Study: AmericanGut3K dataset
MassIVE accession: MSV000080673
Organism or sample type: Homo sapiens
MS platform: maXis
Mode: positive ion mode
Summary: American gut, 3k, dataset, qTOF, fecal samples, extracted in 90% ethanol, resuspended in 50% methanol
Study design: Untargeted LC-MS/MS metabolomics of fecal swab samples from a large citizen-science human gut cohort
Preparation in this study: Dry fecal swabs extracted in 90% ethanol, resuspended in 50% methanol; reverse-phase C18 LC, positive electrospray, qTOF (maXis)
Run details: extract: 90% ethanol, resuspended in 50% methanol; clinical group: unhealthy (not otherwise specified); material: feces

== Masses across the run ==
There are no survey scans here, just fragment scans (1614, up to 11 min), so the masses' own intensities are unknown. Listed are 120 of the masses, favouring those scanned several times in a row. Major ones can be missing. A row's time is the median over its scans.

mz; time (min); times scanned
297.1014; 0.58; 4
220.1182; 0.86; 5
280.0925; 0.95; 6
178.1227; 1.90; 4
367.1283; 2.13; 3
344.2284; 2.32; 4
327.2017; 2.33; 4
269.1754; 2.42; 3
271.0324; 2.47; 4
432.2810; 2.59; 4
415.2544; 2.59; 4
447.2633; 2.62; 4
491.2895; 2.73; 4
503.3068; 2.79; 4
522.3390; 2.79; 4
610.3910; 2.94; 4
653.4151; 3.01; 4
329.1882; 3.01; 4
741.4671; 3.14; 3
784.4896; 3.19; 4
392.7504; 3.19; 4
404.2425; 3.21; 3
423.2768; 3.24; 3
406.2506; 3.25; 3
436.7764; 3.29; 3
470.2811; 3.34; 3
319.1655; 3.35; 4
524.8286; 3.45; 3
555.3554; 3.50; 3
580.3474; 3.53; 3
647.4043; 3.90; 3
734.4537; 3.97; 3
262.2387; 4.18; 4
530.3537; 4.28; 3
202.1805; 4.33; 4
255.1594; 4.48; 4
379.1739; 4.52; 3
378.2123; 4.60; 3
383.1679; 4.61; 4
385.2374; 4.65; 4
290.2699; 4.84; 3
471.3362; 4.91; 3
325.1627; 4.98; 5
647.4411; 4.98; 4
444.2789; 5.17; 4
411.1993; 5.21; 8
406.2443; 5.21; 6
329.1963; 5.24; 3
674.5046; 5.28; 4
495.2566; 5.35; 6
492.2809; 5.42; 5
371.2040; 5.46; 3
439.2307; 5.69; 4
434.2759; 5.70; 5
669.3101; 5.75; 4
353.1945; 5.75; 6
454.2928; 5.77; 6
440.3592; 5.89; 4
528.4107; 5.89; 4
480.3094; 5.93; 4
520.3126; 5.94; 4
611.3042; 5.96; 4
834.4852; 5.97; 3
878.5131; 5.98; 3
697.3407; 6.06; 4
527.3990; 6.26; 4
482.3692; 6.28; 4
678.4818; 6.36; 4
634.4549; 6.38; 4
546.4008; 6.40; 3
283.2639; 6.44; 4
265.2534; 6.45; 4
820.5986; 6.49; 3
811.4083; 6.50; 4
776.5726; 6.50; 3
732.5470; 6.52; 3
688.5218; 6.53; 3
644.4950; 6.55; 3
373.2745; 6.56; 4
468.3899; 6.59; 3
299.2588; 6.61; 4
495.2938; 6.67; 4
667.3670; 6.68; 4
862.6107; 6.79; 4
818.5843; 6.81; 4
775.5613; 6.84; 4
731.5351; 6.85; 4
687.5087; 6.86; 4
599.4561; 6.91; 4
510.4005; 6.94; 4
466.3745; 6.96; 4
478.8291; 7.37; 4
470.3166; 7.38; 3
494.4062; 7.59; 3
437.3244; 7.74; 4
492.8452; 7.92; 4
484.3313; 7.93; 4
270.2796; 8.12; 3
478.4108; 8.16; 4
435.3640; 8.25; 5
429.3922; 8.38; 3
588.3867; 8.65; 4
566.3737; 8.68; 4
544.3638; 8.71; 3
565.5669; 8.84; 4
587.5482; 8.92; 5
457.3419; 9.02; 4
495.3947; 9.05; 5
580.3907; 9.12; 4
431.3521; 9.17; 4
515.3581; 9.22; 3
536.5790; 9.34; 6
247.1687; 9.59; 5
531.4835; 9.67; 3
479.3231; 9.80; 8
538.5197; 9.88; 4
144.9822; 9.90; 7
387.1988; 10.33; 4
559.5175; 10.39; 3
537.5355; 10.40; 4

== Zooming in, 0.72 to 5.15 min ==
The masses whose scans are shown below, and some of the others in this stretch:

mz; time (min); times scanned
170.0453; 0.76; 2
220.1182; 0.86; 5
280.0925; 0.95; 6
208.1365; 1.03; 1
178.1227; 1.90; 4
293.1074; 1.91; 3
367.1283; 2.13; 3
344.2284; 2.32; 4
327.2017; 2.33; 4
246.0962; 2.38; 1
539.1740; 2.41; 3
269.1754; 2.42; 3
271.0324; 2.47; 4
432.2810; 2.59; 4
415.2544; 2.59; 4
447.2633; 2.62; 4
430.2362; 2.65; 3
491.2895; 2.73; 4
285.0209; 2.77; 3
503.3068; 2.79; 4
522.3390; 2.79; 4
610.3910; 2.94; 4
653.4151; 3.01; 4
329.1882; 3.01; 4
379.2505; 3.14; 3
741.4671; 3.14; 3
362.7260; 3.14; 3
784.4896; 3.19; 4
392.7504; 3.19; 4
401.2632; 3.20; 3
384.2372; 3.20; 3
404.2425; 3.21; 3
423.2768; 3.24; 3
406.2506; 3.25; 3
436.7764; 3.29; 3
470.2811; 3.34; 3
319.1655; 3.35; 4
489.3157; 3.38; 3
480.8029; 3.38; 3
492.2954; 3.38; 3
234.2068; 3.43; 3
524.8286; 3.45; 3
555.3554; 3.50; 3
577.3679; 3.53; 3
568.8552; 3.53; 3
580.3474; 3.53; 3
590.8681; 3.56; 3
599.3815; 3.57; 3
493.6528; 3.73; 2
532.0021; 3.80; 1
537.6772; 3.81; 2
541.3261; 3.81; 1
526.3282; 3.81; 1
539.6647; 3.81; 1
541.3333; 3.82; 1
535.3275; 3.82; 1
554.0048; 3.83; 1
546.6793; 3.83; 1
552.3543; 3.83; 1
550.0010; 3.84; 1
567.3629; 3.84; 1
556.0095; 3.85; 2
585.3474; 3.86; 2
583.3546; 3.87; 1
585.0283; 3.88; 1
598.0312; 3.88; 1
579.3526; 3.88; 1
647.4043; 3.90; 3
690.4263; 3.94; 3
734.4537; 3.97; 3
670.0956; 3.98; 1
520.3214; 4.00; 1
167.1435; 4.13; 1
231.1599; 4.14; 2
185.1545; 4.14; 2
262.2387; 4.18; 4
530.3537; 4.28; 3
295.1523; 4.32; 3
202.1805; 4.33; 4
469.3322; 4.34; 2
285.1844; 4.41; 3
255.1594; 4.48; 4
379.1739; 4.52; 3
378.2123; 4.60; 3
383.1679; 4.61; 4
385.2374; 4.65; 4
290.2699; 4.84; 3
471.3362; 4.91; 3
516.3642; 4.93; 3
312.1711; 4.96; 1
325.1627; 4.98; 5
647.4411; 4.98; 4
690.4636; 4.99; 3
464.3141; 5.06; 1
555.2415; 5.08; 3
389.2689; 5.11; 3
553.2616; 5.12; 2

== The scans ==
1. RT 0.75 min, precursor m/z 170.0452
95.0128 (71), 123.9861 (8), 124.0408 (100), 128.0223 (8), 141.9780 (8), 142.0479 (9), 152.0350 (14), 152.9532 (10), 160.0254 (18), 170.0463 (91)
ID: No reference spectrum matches. Formula: undetermined. Mass differences fit H2O to 152.0350, C2H5NO2 to 95.0128. Fragments with one fitting formula: 95.0128 C5H3O2+.

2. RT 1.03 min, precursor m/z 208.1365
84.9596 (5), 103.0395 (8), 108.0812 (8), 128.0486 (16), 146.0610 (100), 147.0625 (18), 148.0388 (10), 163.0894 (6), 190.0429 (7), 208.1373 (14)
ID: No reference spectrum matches. Formula: undetermined.

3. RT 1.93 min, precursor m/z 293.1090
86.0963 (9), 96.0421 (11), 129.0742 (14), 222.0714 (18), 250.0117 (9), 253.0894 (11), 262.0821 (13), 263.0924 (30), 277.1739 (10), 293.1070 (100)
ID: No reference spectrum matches. Formula: undetermined. Fragments with one fitting formula: 86.0963 C5H12N+.

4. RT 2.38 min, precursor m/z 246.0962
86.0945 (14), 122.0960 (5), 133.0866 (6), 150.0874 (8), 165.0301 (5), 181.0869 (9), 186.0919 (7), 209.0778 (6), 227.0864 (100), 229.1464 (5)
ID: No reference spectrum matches. Formula: undetermined. Fragments with one fitting formula: 122.0960 C8H12N+.

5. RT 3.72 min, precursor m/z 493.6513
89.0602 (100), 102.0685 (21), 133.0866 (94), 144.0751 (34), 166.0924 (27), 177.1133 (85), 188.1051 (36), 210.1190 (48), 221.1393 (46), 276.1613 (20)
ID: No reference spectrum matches. Formula: undetermined. Fragments with one fitting formula: 89.0602 C4H9O2+.

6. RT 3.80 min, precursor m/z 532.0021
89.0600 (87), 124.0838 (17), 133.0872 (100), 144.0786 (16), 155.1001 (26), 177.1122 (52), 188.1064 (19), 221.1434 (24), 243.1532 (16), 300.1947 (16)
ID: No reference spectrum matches. Formula: undetermined. Fragments with one fitting formula: 89.0600 C4H9O2+.

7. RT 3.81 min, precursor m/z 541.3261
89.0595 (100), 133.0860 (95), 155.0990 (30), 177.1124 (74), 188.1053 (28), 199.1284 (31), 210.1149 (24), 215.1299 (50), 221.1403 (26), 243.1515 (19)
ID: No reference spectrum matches. Formula: undetermined. Fragments with one fitting formula: 89.0595 C4H9O2+.

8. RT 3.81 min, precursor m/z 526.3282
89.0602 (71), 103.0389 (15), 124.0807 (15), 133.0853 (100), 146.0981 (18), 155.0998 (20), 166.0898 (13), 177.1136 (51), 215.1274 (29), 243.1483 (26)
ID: Tentative composition C28H49NO6P+.
Peaks: m/z 103.0389 C4H7O3+

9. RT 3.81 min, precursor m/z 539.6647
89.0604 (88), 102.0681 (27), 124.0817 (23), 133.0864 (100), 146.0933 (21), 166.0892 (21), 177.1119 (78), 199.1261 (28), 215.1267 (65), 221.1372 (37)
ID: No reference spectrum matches. Formula: undetermined. Fragments with one fitting formula: 89.0604 C4H9O2+.

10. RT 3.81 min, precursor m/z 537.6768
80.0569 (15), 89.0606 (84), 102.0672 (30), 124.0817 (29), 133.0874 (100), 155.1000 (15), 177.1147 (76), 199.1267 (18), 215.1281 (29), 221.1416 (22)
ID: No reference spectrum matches. Formula: undetermined.

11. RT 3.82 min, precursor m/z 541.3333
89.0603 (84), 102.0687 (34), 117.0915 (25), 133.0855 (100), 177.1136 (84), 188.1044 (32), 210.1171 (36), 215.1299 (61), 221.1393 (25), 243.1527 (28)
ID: Tentative composition C27H50NaO9+. The call may need more than this one scan.

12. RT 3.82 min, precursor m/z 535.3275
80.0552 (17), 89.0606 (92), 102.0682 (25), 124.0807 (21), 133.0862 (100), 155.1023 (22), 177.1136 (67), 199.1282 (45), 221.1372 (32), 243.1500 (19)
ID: Tentative composition C30H47O8+. This scan alone may not settle the call.

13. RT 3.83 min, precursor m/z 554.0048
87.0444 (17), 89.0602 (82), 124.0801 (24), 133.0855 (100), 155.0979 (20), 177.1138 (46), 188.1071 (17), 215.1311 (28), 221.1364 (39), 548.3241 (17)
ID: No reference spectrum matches. Formula: undetermined. Fragments with one fitting formula: 89.0602 C4H9O2+, 87.0444 C4H7O2+.

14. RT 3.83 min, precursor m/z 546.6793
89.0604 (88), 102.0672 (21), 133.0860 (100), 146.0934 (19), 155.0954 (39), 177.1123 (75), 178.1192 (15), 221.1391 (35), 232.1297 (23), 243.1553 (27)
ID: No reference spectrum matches. Formula: undetermined. Fragments with one fitting formula: 89.0604 C4H9O2+.

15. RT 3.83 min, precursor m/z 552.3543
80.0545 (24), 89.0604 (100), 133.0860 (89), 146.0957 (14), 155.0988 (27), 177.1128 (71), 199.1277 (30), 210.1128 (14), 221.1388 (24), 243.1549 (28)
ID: Tentative composition C30H50NO8+.
Peaks: m/z 210.1128 C11H16NO3+; m/z 146.0957 C10H12N+

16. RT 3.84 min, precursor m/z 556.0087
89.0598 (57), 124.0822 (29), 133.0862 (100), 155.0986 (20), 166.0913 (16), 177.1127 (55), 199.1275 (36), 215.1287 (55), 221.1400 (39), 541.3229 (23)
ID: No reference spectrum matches. Formula: undetermined. Fragments with one fitting formula: 89.0598 C4H9O2+.

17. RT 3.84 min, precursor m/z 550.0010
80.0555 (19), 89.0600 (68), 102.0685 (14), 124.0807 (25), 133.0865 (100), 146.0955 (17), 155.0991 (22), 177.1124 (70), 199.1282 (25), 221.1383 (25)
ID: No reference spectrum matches. Formula: undetermined. Fragments with one fitting formula: 146.0955 C10H12N+, 89.0600 C4H9O2+.

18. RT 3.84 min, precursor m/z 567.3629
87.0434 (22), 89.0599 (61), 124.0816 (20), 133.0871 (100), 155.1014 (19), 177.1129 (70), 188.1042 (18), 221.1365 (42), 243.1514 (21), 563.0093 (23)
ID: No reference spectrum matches. Formula: undetermined. Fragments with one fitting formula: 89.0599 C4H9O2+, 87.0434 C4H7O2+.

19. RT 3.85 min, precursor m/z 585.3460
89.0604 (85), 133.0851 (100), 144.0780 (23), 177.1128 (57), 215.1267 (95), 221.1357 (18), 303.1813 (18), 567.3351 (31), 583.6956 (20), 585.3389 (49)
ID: Likely formula C27H52O13 ([M+H]+, ion C27H53O13+).
Possible structures for C27H52O13 [M+H]+ (probability): O=C(O)CCCCCCCC(=O)OCCOCCOCCOCCOCCOCCOCCOCCOCCO (in silico) (0.10); C#CCOCCOCCOCCOCCOCCOCCOCCOCCOCCOCCOCCOCCO (0.06); other (0.84)
Peaks: m/z 567.3351 C27H51O12+ loss of H2O; m/z 303.1813 C15H27O6+; m/z 215.1267 C11H19O4+; m/z 89.0604 C4H9O2+

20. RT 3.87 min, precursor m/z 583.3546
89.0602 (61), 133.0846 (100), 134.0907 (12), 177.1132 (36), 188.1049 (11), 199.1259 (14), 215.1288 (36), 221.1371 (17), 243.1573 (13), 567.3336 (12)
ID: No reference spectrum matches. Formula: undetermined. Fragments with one fitting formula: 89.0602 C4H9O2+.

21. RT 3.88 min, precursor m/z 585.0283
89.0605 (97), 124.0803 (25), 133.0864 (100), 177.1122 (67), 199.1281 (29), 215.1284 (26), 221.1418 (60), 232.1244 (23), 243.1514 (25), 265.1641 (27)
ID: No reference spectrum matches. Formula: undetermined. Fragments with one fitting formula: 89.0605 C4H9O2+.

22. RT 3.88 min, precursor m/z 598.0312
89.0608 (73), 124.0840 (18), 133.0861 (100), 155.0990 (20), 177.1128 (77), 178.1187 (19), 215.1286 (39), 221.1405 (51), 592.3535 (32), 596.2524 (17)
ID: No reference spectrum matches. Formula: undetermined.

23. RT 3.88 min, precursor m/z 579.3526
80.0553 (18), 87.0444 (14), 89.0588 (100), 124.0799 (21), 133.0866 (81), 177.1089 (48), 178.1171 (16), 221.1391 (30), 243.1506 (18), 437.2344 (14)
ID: Tentative composition C32H51O9+. This scan alone may not settle the call.
Peaks: m/z 87.0444 C4H7O2+

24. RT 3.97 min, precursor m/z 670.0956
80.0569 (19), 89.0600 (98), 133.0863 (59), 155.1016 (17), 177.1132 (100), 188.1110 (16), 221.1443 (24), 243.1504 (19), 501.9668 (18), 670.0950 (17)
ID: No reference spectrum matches. Formula: undetermined. Fragments with one fitting formula: 89.0600 C4H9O2+.

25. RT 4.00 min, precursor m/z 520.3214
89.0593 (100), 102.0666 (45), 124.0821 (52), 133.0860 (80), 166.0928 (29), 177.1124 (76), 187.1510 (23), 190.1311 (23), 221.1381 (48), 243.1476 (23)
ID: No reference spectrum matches. Formula: undetermined. Fragments with one fitting formula: 89.0593 C4H9O2+.

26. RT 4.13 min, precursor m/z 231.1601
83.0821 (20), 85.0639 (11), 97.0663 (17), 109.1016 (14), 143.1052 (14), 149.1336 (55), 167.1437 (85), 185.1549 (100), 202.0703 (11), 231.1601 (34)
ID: Ion formula C12H23O4+; adduct and structure open. This scan alone may not settle the call.

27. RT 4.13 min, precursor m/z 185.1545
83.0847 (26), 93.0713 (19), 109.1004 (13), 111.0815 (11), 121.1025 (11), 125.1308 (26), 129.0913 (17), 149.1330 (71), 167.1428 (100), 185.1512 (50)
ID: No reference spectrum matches. Candidate ion formulas, none certain: C11H21O2+ 0.87. Top candidate: [M+H]+ of C11H20O2. Assuming C11H21O2+: assigned ions: 167.1428 C11H19O+, 149.1330 C11H17+, 129.0913 C7H13O2+, 109.1004 C8H13+, 83.0847 C6H11+. Mass differences fit H2O to 167.1428, 2 H2O to 149.1330, C4H8 to 129.0913.

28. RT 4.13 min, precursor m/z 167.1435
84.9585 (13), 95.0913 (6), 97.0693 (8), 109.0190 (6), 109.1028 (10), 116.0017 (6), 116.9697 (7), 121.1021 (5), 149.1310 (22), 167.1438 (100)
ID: Likely formula C11H18O ([M+H]+, ion C11H19O+).

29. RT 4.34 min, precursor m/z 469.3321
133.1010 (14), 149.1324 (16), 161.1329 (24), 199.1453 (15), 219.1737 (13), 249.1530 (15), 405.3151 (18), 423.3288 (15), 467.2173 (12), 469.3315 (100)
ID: Ion formula C30H45O4+; adduct and structure open.

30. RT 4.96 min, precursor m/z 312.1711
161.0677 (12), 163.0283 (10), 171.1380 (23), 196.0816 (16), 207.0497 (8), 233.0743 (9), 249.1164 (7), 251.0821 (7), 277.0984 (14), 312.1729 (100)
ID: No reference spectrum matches. Formula: undetermined. Fragments with one fitting formula: 171.1380 C10H19O2+.

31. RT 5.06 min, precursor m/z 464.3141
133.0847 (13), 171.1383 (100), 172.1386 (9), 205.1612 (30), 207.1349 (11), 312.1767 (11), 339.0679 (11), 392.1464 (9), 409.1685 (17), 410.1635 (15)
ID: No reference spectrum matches. Formula: undetermined. Fragments with one fitting formula: 171.1383 C10H19O2+.

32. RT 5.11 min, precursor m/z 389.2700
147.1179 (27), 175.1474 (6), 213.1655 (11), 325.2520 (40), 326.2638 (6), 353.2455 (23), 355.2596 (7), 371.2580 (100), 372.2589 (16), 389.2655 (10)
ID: Tentatively 3,12-Diketocholanic acid, CC(CCC(=O)O)C1CCC2C3CCC4CC(=O)CCC4(C)C3CC(=O)C12C or a related isomer (C24H36O4, [M+H]+). Likely class: Steroids and steroid derivatives.
Possible structures for C24H36O4 [M+H]+ (probability): 3,12-Diketocholanic acid, CC(CCC(=O)O)C1CCC2C3CCC4CC(=O)CCC4(C)C3CC(=O)C12C (0.32); 7,12-Dioxo-5beta-cholan-24-oic acid, CC(CCC(=O)O)C1CCC2C3C(=O)CC4CCCCC4(C)C3CC(=O)C12C (0.05); other (0.63)
Peaks: m/z 389.2655 C24H37O4+ precursor; m/z 371.2580 C24H35O3+ loss of H2O; m/z 353.2455 C24H33O2+ loss of 2 H2O; m/z 325.2520 C23H33O+ loss of CH2O2 + H2O; m/z 175.1474 C13H19+

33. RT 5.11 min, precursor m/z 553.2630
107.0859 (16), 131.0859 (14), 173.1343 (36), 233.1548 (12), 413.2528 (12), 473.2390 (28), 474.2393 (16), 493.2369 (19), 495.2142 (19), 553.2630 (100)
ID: Tentative composition C26H42NaO11+. This scan alone may not settle the call.

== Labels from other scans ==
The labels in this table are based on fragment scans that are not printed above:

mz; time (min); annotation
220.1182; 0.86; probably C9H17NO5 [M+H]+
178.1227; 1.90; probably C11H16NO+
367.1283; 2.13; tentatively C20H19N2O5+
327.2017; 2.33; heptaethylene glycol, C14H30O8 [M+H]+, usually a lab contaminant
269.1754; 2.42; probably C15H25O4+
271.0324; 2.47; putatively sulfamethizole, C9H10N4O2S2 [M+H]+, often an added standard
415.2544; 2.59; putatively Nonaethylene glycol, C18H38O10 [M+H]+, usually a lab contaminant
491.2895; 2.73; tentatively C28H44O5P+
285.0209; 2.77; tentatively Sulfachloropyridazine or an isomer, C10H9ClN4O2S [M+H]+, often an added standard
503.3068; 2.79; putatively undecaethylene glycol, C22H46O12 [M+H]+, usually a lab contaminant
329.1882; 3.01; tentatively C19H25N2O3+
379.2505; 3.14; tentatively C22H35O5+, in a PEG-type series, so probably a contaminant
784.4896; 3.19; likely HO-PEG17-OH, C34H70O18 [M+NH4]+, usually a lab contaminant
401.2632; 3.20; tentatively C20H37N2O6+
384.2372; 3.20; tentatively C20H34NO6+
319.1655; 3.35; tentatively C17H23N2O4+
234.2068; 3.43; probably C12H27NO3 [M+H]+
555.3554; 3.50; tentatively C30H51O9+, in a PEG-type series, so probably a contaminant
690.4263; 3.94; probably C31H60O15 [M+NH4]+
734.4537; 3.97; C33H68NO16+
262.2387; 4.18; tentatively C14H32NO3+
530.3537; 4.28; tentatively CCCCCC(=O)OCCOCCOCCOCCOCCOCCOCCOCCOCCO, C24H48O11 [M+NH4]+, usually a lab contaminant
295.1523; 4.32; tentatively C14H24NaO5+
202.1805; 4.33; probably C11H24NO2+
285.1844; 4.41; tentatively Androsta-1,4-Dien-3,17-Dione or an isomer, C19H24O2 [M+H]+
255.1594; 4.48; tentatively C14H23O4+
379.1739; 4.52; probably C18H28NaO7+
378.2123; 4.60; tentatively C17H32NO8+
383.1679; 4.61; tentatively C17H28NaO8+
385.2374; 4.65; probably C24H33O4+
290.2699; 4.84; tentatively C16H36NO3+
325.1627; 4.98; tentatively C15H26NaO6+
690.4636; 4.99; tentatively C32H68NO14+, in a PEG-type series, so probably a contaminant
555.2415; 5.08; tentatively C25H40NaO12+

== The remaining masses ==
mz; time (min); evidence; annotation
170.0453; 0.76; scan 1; unlabelled
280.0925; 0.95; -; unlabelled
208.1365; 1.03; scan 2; unlabelled
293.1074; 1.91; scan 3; unlabelled
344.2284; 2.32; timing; probably [M+NH4]+ of the molecule that gives 327.2017 (heptaethylene glycol), usually a lab contaminant
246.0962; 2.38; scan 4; unlabelled
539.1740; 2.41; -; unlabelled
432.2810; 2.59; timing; probably [M+NH4]+ of the molecule that gives 415.2544 (putatively Nonaethylene glycol), usually a lab contaminant
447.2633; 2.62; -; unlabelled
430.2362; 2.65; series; probably an ethoxylated polymer, in a series 44.026 Da apart in neutral mass
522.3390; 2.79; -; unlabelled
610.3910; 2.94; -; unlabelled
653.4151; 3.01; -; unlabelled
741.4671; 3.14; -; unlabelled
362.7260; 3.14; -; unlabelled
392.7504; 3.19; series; probably an ethoxylated polymer, in a series 44.026 Da apart in neutral mass
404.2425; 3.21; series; probably an ethoxylated polymer, in a series 44.026 Da apart in neutral mass
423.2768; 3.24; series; probably an ethoxylated polymer, in a series 44.026 Da apart in neutral mass
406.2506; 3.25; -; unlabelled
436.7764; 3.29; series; probably an ethoxylated polymer, in a series 44.026 Da apart in neutral mass
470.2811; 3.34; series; probably an ethoxylated polymer, in a series 44.026 Da apart in neutral mass
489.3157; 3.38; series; probably an ethoxylated polymer, in a series 44.026 Da apart in neutral mass
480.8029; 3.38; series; probably an ethoxylated polymer, in a series 44.026 Da apart in neutral mass
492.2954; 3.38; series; probably an ethoxylated polymer, in a series 44.026 Da apart in neutral mass
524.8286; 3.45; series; probably an ethoxylated polymer, in a series 44.026 Da apart in neutral mass
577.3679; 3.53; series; probably an ethoxylated polymer, in a series 44.026 Da apart in neutral mass
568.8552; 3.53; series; probably an ethoxylated polymer, in a series 44.026 Da apart in neutral mass
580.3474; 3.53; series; probably an ethoxylated polymer, in a series 44.026 Da apart in neutral mass
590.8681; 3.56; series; probably an ethoxylated polymer, in a series 44.026 Da apart in neutral mass
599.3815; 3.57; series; probably an ethoxylated polymer, in a series 44.026 Da apart in neutral mass
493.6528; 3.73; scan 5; unlabelled
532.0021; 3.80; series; probably an ethoxylated polymer, in a series 44.026 Da apart in neutral mass
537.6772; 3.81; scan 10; unlabelled
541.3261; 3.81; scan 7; unlabelled
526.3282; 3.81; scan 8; tentatively C28H49NO6P+
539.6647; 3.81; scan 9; unlabelled
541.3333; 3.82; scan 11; tentatively C27H50NaO9+
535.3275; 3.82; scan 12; tentatively C30H47O8+
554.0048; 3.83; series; probably an ethoxylated polymer, in a series 44.026 Da apart in neutral mass
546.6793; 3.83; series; probably an ethoxylated polymer, in a series 44.026 Da apart in neutral mass
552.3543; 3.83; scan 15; tentatively C30H50NO8+
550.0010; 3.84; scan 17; unlabelled
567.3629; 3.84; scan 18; unlabelled
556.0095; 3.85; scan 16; unlabelled
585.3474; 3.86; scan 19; probably C27H52O13 [M+H]+
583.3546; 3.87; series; probably an ethoxylated polymer, in a series 44.026 Da apart in neutral mass
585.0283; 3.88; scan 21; unlabelled
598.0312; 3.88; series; probably an ethoxylated polymer, in a series 44.026 Da apart in neutral mass
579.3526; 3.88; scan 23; tentatively C32H51O9+
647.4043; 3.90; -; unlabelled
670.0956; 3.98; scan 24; unlabelled
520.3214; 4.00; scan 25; unlabelled
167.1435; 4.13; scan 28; probably C11H18O [M+H]+
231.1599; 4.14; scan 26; probably C12H23O4+
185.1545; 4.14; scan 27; unlabelled
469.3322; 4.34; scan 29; probably C30H45O4+
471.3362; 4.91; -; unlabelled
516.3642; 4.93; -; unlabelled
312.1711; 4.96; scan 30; unlabelled
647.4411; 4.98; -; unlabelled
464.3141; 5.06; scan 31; unlabelled
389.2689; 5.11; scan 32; tentatively 3,12-Diketocholanic acid or an isomer, C24H36O4 [M+H]+
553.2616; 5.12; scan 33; tentatively C26H42NaO11+

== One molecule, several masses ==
- At 2.33 min, 2 masses probably come from one molecule, heptaethylene glycol (C14H30O8), usually a lab contaminant: 327.2017 [M+H]+ and 344.2284 [M+NH4]+.
- At 2.59 min, 2 masses probably come from one molecule, putatively Nonaethylene glycol (C18H38O10), usually a lab contaminant: 415.2544 [M+H]+ and 432.2810 [M+NH4]+.